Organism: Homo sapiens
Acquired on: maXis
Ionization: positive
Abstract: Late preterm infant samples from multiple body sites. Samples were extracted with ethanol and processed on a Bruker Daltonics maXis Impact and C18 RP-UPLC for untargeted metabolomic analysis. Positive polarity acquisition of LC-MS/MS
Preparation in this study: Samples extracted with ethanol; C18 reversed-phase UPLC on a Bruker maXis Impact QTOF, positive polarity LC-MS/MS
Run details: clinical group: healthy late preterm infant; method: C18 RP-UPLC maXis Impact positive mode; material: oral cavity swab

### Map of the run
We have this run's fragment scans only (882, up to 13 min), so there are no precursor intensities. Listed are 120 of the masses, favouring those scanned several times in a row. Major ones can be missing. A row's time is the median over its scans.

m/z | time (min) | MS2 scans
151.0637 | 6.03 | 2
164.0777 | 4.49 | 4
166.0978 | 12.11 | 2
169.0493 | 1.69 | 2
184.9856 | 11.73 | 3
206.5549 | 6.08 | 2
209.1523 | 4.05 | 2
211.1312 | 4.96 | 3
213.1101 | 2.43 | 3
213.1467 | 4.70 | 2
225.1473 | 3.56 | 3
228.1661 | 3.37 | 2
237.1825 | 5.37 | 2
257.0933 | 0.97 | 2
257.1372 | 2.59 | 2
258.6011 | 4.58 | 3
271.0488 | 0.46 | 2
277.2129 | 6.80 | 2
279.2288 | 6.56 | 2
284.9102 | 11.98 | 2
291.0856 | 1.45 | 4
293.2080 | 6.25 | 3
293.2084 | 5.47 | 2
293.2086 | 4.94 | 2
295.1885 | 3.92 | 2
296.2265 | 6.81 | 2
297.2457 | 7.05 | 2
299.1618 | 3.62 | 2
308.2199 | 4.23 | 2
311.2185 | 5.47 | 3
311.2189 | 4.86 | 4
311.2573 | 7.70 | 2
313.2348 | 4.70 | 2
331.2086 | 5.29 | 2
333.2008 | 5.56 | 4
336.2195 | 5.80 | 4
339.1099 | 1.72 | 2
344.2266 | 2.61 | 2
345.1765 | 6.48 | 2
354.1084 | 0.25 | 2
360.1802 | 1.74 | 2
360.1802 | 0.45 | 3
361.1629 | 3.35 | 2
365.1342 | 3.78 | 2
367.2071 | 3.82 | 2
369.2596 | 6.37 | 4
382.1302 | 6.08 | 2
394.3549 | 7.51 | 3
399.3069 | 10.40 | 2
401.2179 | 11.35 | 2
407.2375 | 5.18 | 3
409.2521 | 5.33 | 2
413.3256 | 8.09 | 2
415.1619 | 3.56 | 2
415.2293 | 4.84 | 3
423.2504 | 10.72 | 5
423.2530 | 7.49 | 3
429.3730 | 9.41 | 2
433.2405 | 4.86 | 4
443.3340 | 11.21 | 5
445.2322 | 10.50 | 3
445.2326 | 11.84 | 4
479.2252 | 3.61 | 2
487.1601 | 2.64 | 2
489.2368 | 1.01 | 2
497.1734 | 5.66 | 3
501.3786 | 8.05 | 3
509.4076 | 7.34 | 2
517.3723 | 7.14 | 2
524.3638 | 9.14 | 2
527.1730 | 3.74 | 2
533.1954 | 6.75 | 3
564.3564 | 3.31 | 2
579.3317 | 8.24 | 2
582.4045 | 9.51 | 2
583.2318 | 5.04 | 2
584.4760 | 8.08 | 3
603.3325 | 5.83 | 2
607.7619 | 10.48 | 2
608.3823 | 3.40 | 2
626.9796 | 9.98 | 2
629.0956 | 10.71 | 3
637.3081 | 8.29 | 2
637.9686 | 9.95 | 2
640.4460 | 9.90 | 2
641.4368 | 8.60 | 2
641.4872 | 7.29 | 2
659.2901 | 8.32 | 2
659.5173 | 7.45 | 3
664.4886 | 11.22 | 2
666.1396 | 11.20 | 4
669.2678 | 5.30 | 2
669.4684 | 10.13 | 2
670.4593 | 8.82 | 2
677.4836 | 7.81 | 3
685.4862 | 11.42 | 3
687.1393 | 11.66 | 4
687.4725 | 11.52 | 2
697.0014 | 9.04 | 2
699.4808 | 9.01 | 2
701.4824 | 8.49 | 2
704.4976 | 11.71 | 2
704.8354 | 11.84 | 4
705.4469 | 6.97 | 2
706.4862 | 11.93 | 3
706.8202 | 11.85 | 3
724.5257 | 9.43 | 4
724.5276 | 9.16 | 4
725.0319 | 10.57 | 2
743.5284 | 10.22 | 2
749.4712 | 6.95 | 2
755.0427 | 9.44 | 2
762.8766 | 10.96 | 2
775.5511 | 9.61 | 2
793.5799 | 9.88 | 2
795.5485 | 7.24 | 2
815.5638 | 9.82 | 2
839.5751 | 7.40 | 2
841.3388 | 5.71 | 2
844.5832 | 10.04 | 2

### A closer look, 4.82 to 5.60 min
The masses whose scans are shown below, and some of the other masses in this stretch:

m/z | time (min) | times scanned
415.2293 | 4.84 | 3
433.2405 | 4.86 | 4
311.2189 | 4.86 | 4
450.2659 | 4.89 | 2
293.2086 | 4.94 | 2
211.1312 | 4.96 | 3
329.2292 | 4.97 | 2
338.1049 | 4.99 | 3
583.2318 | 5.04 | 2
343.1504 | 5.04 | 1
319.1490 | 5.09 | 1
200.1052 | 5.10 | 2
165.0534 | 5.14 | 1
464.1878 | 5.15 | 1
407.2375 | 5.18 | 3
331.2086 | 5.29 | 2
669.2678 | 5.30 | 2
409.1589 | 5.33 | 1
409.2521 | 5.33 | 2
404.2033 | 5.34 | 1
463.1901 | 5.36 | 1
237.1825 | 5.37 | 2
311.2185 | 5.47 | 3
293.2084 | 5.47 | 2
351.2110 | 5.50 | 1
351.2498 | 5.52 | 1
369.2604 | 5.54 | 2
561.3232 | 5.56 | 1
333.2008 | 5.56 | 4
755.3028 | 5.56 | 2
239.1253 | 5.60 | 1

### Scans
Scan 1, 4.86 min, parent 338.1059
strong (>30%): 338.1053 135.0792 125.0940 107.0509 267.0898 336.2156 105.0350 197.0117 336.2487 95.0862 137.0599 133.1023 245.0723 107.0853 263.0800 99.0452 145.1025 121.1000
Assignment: Tentative composition C16H20NO5S+. (p = 0.58).
Chance of each structure for C16H19NO5S [M+H]+:
- COC(=O)c1sccc1NC(=O)C1CC(C)=C(C)CC1C(=O)O, p=0.39
- C=C(C)C1(OS(=O)(=O)c2ccc([N+](=O)[O-])cc2)C2CCCCC21, p=0.04
- none of these, p=0.57
Peak formulas, by exact mass:
- 338.1053 C16H20NO5S+ precursor
- 145.1025 C11H13+
- 137.0599 C8H9O2+
- 135.0792 C9H11O+
- 133.1023 C10H13+
- 121.1000 C9H13+
- 107.0853 C8H11+
- 99.0452 C5H7O2+
- 95.0862 C7H11+

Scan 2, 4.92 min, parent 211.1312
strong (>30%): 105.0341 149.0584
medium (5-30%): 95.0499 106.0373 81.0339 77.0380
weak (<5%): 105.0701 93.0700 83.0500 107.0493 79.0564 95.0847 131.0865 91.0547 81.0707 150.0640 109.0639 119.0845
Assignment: C12H19O3+; most likely C12H18O3 as [M+H]+. No structure assigned. (p = 0.85).
Peak formulas, by exact mass:
- 149.0584 C9H9O2+
- 131.0865 C10H11+
- 107.0493 C7H7O+
- 105.0701 C8H9+
- 105.0341 C7H5O+
- 95.0847 C7H11+
- 95.0499 C6H7O+
- 93.0700 C7H9+
- 91.0547 C7H7+
- 83.0500 C5H7O+
- 81.0339 C5H5O+
- 77.0380 C6H5+

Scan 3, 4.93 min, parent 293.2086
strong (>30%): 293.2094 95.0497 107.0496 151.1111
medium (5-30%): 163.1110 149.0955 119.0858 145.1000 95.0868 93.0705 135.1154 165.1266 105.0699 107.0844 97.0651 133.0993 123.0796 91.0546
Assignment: Composition C18H29O3+; not identified further. A better scan would help confirm this. (p = 0.94).
Peak formulas, by exact mass:
- 293.2094 C18H29O3+ precursor
- 165.1266 C11H17O+
- 163.1110 C11H15O+
- 151.1111 C10H15O+
- 149.0955 C10H13O+
- 145.1000 C11H13+
- 135.1154 C10H15+
- 133.0993 C10H13+
- 123.0796 C8H11O+
- 119.0858 C9H11+
- 107.0844 C8H11+
- 107.0496 C7H7O+
- 105.0699 C8H9+
- 97.0651 C6H9O+
- 95.0868 C7H11+
- 95.0497 C6H7O+
- 93.0705 C7H9+
- 91.0546 C7H7+

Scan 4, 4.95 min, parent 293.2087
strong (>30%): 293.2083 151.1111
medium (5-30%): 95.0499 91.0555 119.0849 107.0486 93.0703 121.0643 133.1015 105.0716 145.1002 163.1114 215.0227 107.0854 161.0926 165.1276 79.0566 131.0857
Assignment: Tentative composition C18H29O3+. (p = 0.55).
Peak formulas, by exact mass:
- 293.2083 C18H29O3+ precursor
- 165.1276 C11H17O+
- 163.1114 C11H15O+
- 151.1111 C10H15O+
- 145.1002 C11H13+
- 133.1015 C10H13+
- 131.0857 C10H11+
- 121.0643 C8H9O+
- 119.0849 C9H11+
- 107.0854 C8H11+
- 107.0486 C7H7O+
- 105.0716 C8H9+
- 95.0499 C6H7O+
- 93.0703 C7H9+
- 91.0555 C7H7+

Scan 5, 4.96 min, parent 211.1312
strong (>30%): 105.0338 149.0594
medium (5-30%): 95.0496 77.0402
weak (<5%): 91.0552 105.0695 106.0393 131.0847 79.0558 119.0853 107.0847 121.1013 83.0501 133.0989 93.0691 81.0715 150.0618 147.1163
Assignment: C12H19O3+; most likely C12H18O3 as [M+H]+. No structure assigned. A better scan would help confirm this. (p = 0.76).
Peak formulas, by exact mass:
- 149.0594 C9H9O2+
- 105.0695 C8H9+
- 105.0338 C7H5O+
- 95.0496 C6H7O+
- 91.0552 C7H7+
- 77.0402 C6H5+

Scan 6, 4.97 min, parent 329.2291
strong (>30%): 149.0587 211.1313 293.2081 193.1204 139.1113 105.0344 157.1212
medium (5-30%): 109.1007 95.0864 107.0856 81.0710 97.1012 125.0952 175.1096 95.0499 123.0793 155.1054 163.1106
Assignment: Tentatively the lipid FA 18:2;O3 (C18H32O5, [M+H]+). (p = 0.58).
Peak formulas, by exact mass:
- 293.2081 C18H29O3+ loss of 2 H2O
- 211.1313 C12H19O3+
- 163.1106 C11H15O+
- 157.1212 C9H17O2+
- 155.1054 C9H15O2+
- 149.0587 C9H9O2+
- 139.1113 C9H15O+
- 125.0952 C8H13O+
- 123.0793 C8H11O+
- 109.1007 C8H13+
- 107.0856 C8H11+
- 105.0344 C7H5O+
- 97.1012 C7H13+
- 95.0864 C7H11+
- 95.0499 C6H7O+
- 81.0710 C6H9+

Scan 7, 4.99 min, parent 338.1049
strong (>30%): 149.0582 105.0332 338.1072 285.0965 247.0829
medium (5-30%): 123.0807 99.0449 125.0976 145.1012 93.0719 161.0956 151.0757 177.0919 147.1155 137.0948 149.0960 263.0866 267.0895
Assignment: No formula scored well. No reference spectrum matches.

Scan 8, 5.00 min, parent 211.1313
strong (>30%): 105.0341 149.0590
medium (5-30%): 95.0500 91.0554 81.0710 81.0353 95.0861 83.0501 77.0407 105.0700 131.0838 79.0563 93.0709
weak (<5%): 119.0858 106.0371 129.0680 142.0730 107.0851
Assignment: C12H19O3+; most likely C12H18O3 as [M+H]+. No structure assigned. (p = 0.83).
Peak formulas, by exact mass:
- 149.0590 C9H9O2+
- 131.0838 C10H11+
- 129.0680 C10H9+
- 119.0858 C9H11+ loss of C3H8O3
- 105.0700 C8H9+
- 105.0341 C7H5O+
- 95.0861 C7H11+
- 95.0500 C6H7O+
- 93.0709 C7H9+
- 91.0554 C7H7+
- 83.0501 C5H7O+
- 81.0710 C6H9+
- 81.0353 C5H5O+

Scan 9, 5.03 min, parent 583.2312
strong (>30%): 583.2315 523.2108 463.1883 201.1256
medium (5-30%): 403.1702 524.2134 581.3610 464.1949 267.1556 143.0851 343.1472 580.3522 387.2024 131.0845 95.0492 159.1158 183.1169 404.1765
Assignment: C26H40NaO13+; most likely C26H40O13 as [M+Na]+. No structure assigned. (p = 0.71).
Peak formulas, by exact mass:
- 583.2315 C26H40NaO13+ precursor
- 523.2108 C24H36NaO11+ loss of C2H4O2
- 403.1702 C20H28NaO7+
- 267.1556 C13H24NaO4+
- 183.1169 C14H15+
- 143.0851 C11H11+
- 95.0492 C6H7O+

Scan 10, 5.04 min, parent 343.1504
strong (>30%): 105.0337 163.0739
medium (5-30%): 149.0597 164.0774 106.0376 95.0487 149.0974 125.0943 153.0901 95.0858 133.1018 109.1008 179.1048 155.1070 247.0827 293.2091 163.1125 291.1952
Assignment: [M+H]+ of C20H22O5; a weak lead is Di(propylene glycol) dibenzoate, CC(COCC(C)OC(=O)c1ccccc1)OC(=O)c1ccccc1 or something close to it. A better scan would help confirm this. (p = 0.66).
Chance of each structure for C20H22O5 [M+H]+:
- Di(propylene glycol) dibenzoate, CC(COCC(C)OC(=O)c1ccccc1)OC(=O)c1ccccc1, p=0.28
- 2-(2-benzoyloxypropoxy)propyl benzoate, CC(COC(=O)c1ccccc1)OCC(C)OC(=O)c1ccccc1, p=0.17
- 3-(3-benzoyloxypropoxy)propyl benzoate, O=C(OCCCOCCCOC(=O)c1ccccc1)c1ccccc1, p=0.07
- none of these, p=0.48
Peak formulas, by exact mass:
- 179.1048 C11H15O2+
- 163.1125 C11H15O+
- 163.0739 C10H11O2+
- 155.1070 C9H15O2+
- 153.0901 C9H13O2+
- 149.0974 C10H13O+
- 149.0597 C9H9O2+
- 133.1018 C10H13+
- 125.0943 C8H13O+
- 109.1008 C8H13+
- 105.0337 C7H5O+
- 95.0858 C7H11+
- 95.0487 C6H7O+

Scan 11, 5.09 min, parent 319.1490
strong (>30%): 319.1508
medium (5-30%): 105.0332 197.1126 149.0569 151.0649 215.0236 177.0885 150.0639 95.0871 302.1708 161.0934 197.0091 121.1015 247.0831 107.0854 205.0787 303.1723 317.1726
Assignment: C16H24NaO5+; most likely C16H24O5 as [M+Na]+. No structure assigned. (p = 0.87). Class: Benzene and substituted derivatives. A better scan would help confirm this.
Chance of each structure for C16H24O5 [M+Na]+:
- 2-[2-(2-propoxyethoxy)ethoxy]ethyl benzoate, CCCOCCOCCOCCOC(=O)c1ccccc1 (in silico), p=0.11
- 2-[2-(2-propan-2-yloxyethoxy)ethoxy]ethyl benzoate, CC(C)OCCOCCOCCOC(=O)c1ccccc1, p=0.10
- none of these, p=0.79
Peak formulas, by exact mass:
- 319.1508 C16H24NaO5+ precursor
- 197.1126 C9H18NaO3+
- 177.0885 C9H14NaO2+
- 161.0934 C9H14NaO+
- 149.0569 C7H10NaO2+
- 121.1015 C9H13+
- 107.0854 C8H11+
- 105.0332 C7H5O+
- 95.0871 C7H11+

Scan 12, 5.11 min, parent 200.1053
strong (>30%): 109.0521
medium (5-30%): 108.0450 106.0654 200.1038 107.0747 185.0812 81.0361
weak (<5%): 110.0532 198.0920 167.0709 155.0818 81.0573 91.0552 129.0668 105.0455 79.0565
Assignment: [M+H]+ of C13H13NO; a weak lead is 3-(4-methylanilino)phenol, Cc1ccc(Nc2cccc(O)c2)cc1 or something close to it. (p = 0.50). Class: Benzene and substituted derivatives.
Peak formulas, by exact mass:
- 108.0450 C6H6NO+ loss of C7H8
- 106.0654 C7H8N+ loss of C6H6O

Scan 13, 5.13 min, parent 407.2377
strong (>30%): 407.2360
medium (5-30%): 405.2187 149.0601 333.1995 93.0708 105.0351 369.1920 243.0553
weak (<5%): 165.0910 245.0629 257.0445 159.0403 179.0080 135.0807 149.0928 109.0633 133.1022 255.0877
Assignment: Fragments with one fitting formula: 93.0708 C7H9+. No formula scored well. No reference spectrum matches.

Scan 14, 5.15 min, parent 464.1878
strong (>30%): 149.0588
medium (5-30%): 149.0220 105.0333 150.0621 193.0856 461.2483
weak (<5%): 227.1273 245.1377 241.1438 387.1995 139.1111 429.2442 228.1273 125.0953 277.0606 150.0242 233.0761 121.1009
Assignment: C23H30NO9+; most likely C23H26O9 as [M+NH4]+. No structure assigned. (p = 0.89). Class: Benzene and substituted derivatives. A better scan would help confirm this.
Chance of each structure for C23H26O9 [M+NH4]+:
- O=C(OCCOCCOC(=O)c1ccccc1C(=O)OCCOCCO)c1ccccc1 (in silico), p=0.07
- O=C(OCCOCCOCCOCCOC(=O)c1ccccc1C(=O)O)c1ccccc1 (in silico), p=0.06
- none of these, p=0.87
Peak formulas, by exact mass:
- 227.1273 C12H19O4+
- 193.0856 C11H13O3+
- 149.0588 C9H9O2+
- 149.0220 C8H5O3+
- 105.0333 C7H5O+

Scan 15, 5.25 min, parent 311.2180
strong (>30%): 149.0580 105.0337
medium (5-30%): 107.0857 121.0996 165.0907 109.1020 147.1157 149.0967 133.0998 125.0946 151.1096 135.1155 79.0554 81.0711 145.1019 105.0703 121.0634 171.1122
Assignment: Tentative composition C18H31O4+. (p = 0.52).
Peak formulas, by exact mass:
- 165.0907 C10H13O2+
- 149.0967 C10H13O+
- 149.0580 C9H9O2+
- 147.1157 C11H15+
- 145.1019 C11H13+
- 135.1155 C10H15+
- 133.0998 C10H13+
- 125.0946 C8H13O+
- 121.0996 C9H13+
- 121.0634 C8H9O+
- 109.1020 C8H13+
- 107.0857 C8H11+
- 105.0703 C8H9+
- 105.0337 C7H5O+
- 81.0711 C6H9+
- 79.0554 C6H7+

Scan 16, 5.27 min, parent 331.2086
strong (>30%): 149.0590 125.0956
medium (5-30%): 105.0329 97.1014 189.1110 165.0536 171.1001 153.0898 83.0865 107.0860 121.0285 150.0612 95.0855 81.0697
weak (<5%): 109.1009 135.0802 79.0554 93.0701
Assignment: Fragments with one fitting formula: 97.1014 C7H13+, 83.0865 C6H11+. No formula scored well. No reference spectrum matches.

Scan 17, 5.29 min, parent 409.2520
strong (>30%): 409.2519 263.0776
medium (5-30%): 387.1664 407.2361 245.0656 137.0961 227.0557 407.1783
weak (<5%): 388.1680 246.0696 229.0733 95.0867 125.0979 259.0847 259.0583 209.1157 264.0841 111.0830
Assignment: Fragments with one fitting formula: 125.0979 C8H13O+, 95.0867 C7H11+. No formula scored well. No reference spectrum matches.

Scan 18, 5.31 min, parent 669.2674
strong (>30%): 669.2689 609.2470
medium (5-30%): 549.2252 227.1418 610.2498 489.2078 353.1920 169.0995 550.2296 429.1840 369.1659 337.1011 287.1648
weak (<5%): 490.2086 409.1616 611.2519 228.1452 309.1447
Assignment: Tentative composition C30H46NaO15+. A better scan would help confirm this. (p = 0.69).
Peak formulas, by exact mass:
- 669.2689 C30H46NaO15+ precursor
- 609.2470 C28H42NaO13+ loss of C2H4O2
- 549.2252 C26H38NaO11+
- 489.2078 C24H34NaO9+
- 429.1840 C22H30NaO7+
- 369.1659 C20H26NaO5+
- 309.1447 C18H22NaO3+

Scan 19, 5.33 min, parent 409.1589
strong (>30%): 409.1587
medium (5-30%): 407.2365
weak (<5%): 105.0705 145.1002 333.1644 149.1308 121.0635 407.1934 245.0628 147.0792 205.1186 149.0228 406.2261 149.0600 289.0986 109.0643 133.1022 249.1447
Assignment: Tentative composition C22H26NaO6+. A better scan would help confirm this. (p = 0.71).
Chance of each structure for C22H26O6 [M+Na]+:
- Cc1cccc(C2OC3COC(c4cccc(C)c4)OC3C(C(O)CO)O2)c1, p=0.12
- none of these, p=0.88
Peak formulas, by exact mass:
- 409.1587 C22H26NaO6+ precursor
- 205.1186 C11H18NaO2+
- 149.0600 C9H9O2+
- 133.1022 C10H13+
- 105.0705 C8H9+

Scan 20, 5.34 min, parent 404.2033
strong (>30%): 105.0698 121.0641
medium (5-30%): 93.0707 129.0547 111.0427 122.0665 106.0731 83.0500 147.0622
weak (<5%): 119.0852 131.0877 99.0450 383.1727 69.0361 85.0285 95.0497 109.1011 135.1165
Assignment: Formula candidates: C17H30N3O8+ 0.55. If right, neutral C17H29N3O8, [M+H]+. If C17H30N3O8+: assigned product ions: 129.0547 C6H9O3+, 121.0641 C8H9O+, 105.0698 C8H9+, 93.0707 C7H9+, 83.0500 C5H7O+. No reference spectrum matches.

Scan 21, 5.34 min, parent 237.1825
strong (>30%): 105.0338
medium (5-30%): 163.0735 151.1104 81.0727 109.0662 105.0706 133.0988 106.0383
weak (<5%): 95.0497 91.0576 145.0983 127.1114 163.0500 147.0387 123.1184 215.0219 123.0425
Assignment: C15H25O2+; most likely C15H24O2 as [M+H]+. No structure assigned. A better scan would help confirm this. (p = 0.77).
Peak formulas, by exact mass:
- 151.1104 C10H15O+ loss of C5H10O
- 109.0662 C7H9O+
- 105.0706 C8H9+
- 105.0338 C7H5O+
- 95.0497 C6H7O+

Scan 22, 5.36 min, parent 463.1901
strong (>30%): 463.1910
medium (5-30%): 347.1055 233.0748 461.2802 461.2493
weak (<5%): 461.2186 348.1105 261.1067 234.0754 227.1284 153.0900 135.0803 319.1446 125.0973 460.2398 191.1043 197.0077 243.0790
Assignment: Tentative composition C22H32NaO9+. A better scan would help confirm this.

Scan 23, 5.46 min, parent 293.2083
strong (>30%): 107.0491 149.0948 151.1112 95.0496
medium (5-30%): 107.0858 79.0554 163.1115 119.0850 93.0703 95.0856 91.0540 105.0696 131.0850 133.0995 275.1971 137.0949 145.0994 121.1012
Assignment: Composition C18H29O3+; not identified further. A better scan would help confirm this. (p = 0.94).
Peak formulas, by exact mass:
- 163.1115 C11H15O+
- 151.1112 C10H15O+
- 149.0948 C10H13O+
- 145.0994 C11H13+
- 137.0949 C9H13O+
- 133.0995 C10H13+
- 131.0850 C10H11+
- 121.1012 C9H13+
- 119.0850 C9H11+
- 107.0858 C8H11+
- 107.0491 C7H7O+
- 105.0696 C8H9+
- 95.0856 C7H11+
- 95.0496 C6H7O+
- 93.0703 C7H9+
- 91.0540 C7H7+
- 79.0554 C6H7+

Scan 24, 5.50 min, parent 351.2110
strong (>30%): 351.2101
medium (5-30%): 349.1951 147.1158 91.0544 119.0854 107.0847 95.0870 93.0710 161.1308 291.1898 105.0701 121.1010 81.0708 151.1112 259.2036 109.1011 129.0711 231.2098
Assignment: Tentative composition C18H32NaO5+. A better scan would help confirm this. (p = 0.65).
Peak formulas, by exact mass:
- 291.1898 C16H28NaO3+ loss of C2H4O2
- 129.0711 C10H9+
- 121.1010 C9H13+
- 119.0854 C9H11+
- 109.1011 C8H13+
- 105.0701 C8H9+
- 95.0870 C7H11+
- 93.0710 C7H9+
- 91.0544 C7H7+
- 81.0708 C6H9+

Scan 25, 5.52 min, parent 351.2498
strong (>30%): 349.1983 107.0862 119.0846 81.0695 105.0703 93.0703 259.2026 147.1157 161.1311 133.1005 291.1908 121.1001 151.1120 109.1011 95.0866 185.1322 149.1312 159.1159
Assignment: C21H35O4+; most likely C21H34O4 as [M+H]+. No structure assigned. (p = 0.74).
Peak formulas, by exact mass:
- 185.1322 C14H17+
- 161.1311 C12H17+
- 159.1159 C12H15+
- 151.1120 C10H15O+
- 149.1312 C11H17+
- 147.1157 C11H15+
- 133.1005 C10H13+
- 121.1001 C9H13+
- 119.0846 C9H11+
- 109.1011 C8H13+
- 107.0862 C8H11+
- 105.0703 C8H9+
- 95.0866 C7H11+
- 93.0703 C7H9+
- 81.0695 C6H9+

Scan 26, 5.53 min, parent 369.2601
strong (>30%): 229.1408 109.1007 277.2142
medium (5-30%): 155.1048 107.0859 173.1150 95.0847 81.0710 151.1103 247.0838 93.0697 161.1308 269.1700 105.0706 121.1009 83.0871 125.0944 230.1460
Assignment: C21H37O5+; most likely C21H36O5 as [M+H]+. No structure assigned. (p = 0.78).
Peak formulas, by exact mass:
- 277.2142 C18H29O2+ loss of C3H8O3
- 229.1408 C12H21O4+
- 161.1308 C12H17+
- 155.1048 C9H15O2+
- 151.1103 C10H15O+
- 125.0944 C8H13O+
- 121.1009 C9H13+
- 109.1007 C8H13+
- 107.0859 C8H11+
- 105.0706 C8H9+
- 95.0847 C7H11+
- 93.0697 C7H9+
- 83.0871 C6H11+
- 81.0710 C6H9+

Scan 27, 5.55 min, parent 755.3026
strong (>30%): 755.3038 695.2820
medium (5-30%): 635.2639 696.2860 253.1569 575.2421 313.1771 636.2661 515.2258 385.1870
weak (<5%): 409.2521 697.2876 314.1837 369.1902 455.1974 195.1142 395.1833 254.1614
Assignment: Precursor loses C2H4O2 to 695.2820, C6H12O6 to 575.2421. No formula scored well. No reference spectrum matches. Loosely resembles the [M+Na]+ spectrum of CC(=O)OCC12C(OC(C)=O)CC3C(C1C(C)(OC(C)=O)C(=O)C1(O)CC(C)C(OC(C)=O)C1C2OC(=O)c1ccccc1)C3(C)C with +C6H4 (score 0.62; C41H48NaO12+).

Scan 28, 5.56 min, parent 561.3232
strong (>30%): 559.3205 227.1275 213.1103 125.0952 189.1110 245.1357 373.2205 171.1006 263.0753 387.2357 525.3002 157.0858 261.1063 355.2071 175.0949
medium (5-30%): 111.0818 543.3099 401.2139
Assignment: Tentative composition C28H49O11+. A better scan would help confirm this. (p = 0.84).
Peak formulas, by exact mass:
- 525.3002 C28H45O9+ loss of 2 H2O
- 401.2139 C20H33O8+
- 387.2357 C20H35O7+
- 373.2205 C19H33O7+
- 263.0753 C10H15O8+
- 245.1357 C12H21O5+
- 227.1275 C12H19O4+
- 213.1103 C11H17O4+
- 189.1110 C9H17O4+
- 175.0949 C8H15O4+
- 171.1006 C9H15O3+
- 157.0858 C8H13O3+
- 125.0952 C8H13O+
- 111.0818 C7H11O+

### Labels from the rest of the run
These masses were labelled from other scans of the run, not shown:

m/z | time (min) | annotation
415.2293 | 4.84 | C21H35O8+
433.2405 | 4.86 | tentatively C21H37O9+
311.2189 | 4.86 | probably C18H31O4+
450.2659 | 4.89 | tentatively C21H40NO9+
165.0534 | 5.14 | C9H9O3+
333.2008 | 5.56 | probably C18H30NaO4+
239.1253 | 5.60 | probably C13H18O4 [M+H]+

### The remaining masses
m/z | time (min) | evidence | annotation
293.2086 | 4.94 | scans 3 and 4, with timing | probably [M+H-2H2O]+ of the molecule that gives 329.2292 (tentatively FA 18:2;O3)
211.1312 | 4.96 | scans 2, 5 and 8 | probably C12H18O3 [M+H]+
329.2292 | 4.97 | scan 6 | tentatively FA 18:2;O3, C18H32O5 [M+H]+
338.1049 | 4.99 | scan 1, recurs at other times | tentatively C16H20NO5S+ (perhaps background, or a peak's tail)
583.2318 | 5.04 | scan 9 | probably C26H40O13 [M+Na]+
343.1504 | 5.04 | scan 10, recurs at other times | tentatively Di(propylene glycol) dibenzoate or an isomer, C20H22O5 [M+H]+, usually a lab contaminant (perhaps background, or a peak's tail)
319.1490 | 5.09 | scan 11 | probably C16H24O5 [M+Na]+
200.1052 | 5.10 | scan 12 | tentatively 3-(4-methylanilino)phenol or an isomer, C13H13NO [M+H]+
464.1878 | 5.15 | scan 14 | probably C23H26O9 [M+NH4]+
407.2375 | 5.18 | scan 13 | not assigned
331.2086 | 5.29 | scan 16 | not assigned
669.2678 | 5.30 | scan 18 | tentatively C30H46NaO15+
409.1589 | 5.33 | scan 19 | tentatively C22H26NaO6+
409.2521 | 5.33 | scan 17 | not assigned
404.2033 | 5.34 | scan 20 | not assigned
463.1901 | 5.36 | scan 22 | tentatively C22H32NaO9+
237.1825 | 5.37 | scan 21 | probably C15H24O2 [M+H]+
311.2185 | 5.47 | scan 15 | tentatively C18H31O4+
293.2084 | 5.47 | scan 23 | probably C18H29O3+
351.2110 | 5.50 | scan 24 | tentatively C18H32NaO5+
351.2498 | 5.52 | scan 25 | probably C21H34O4 [M+H]+
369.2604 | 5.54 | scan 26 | probably C21H36O5 [M+H]+
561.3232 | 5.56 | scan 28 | tentatively C28H49O11+
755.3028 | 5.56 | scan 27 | not assigned

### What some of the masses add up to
- At 4.97 min, 2 masses probably come from one molecule, tentatively FA 18:2;O3 (C18H32O5): 329.2292 [M+H]+ and 293.2086 [M+H-2H2O]+.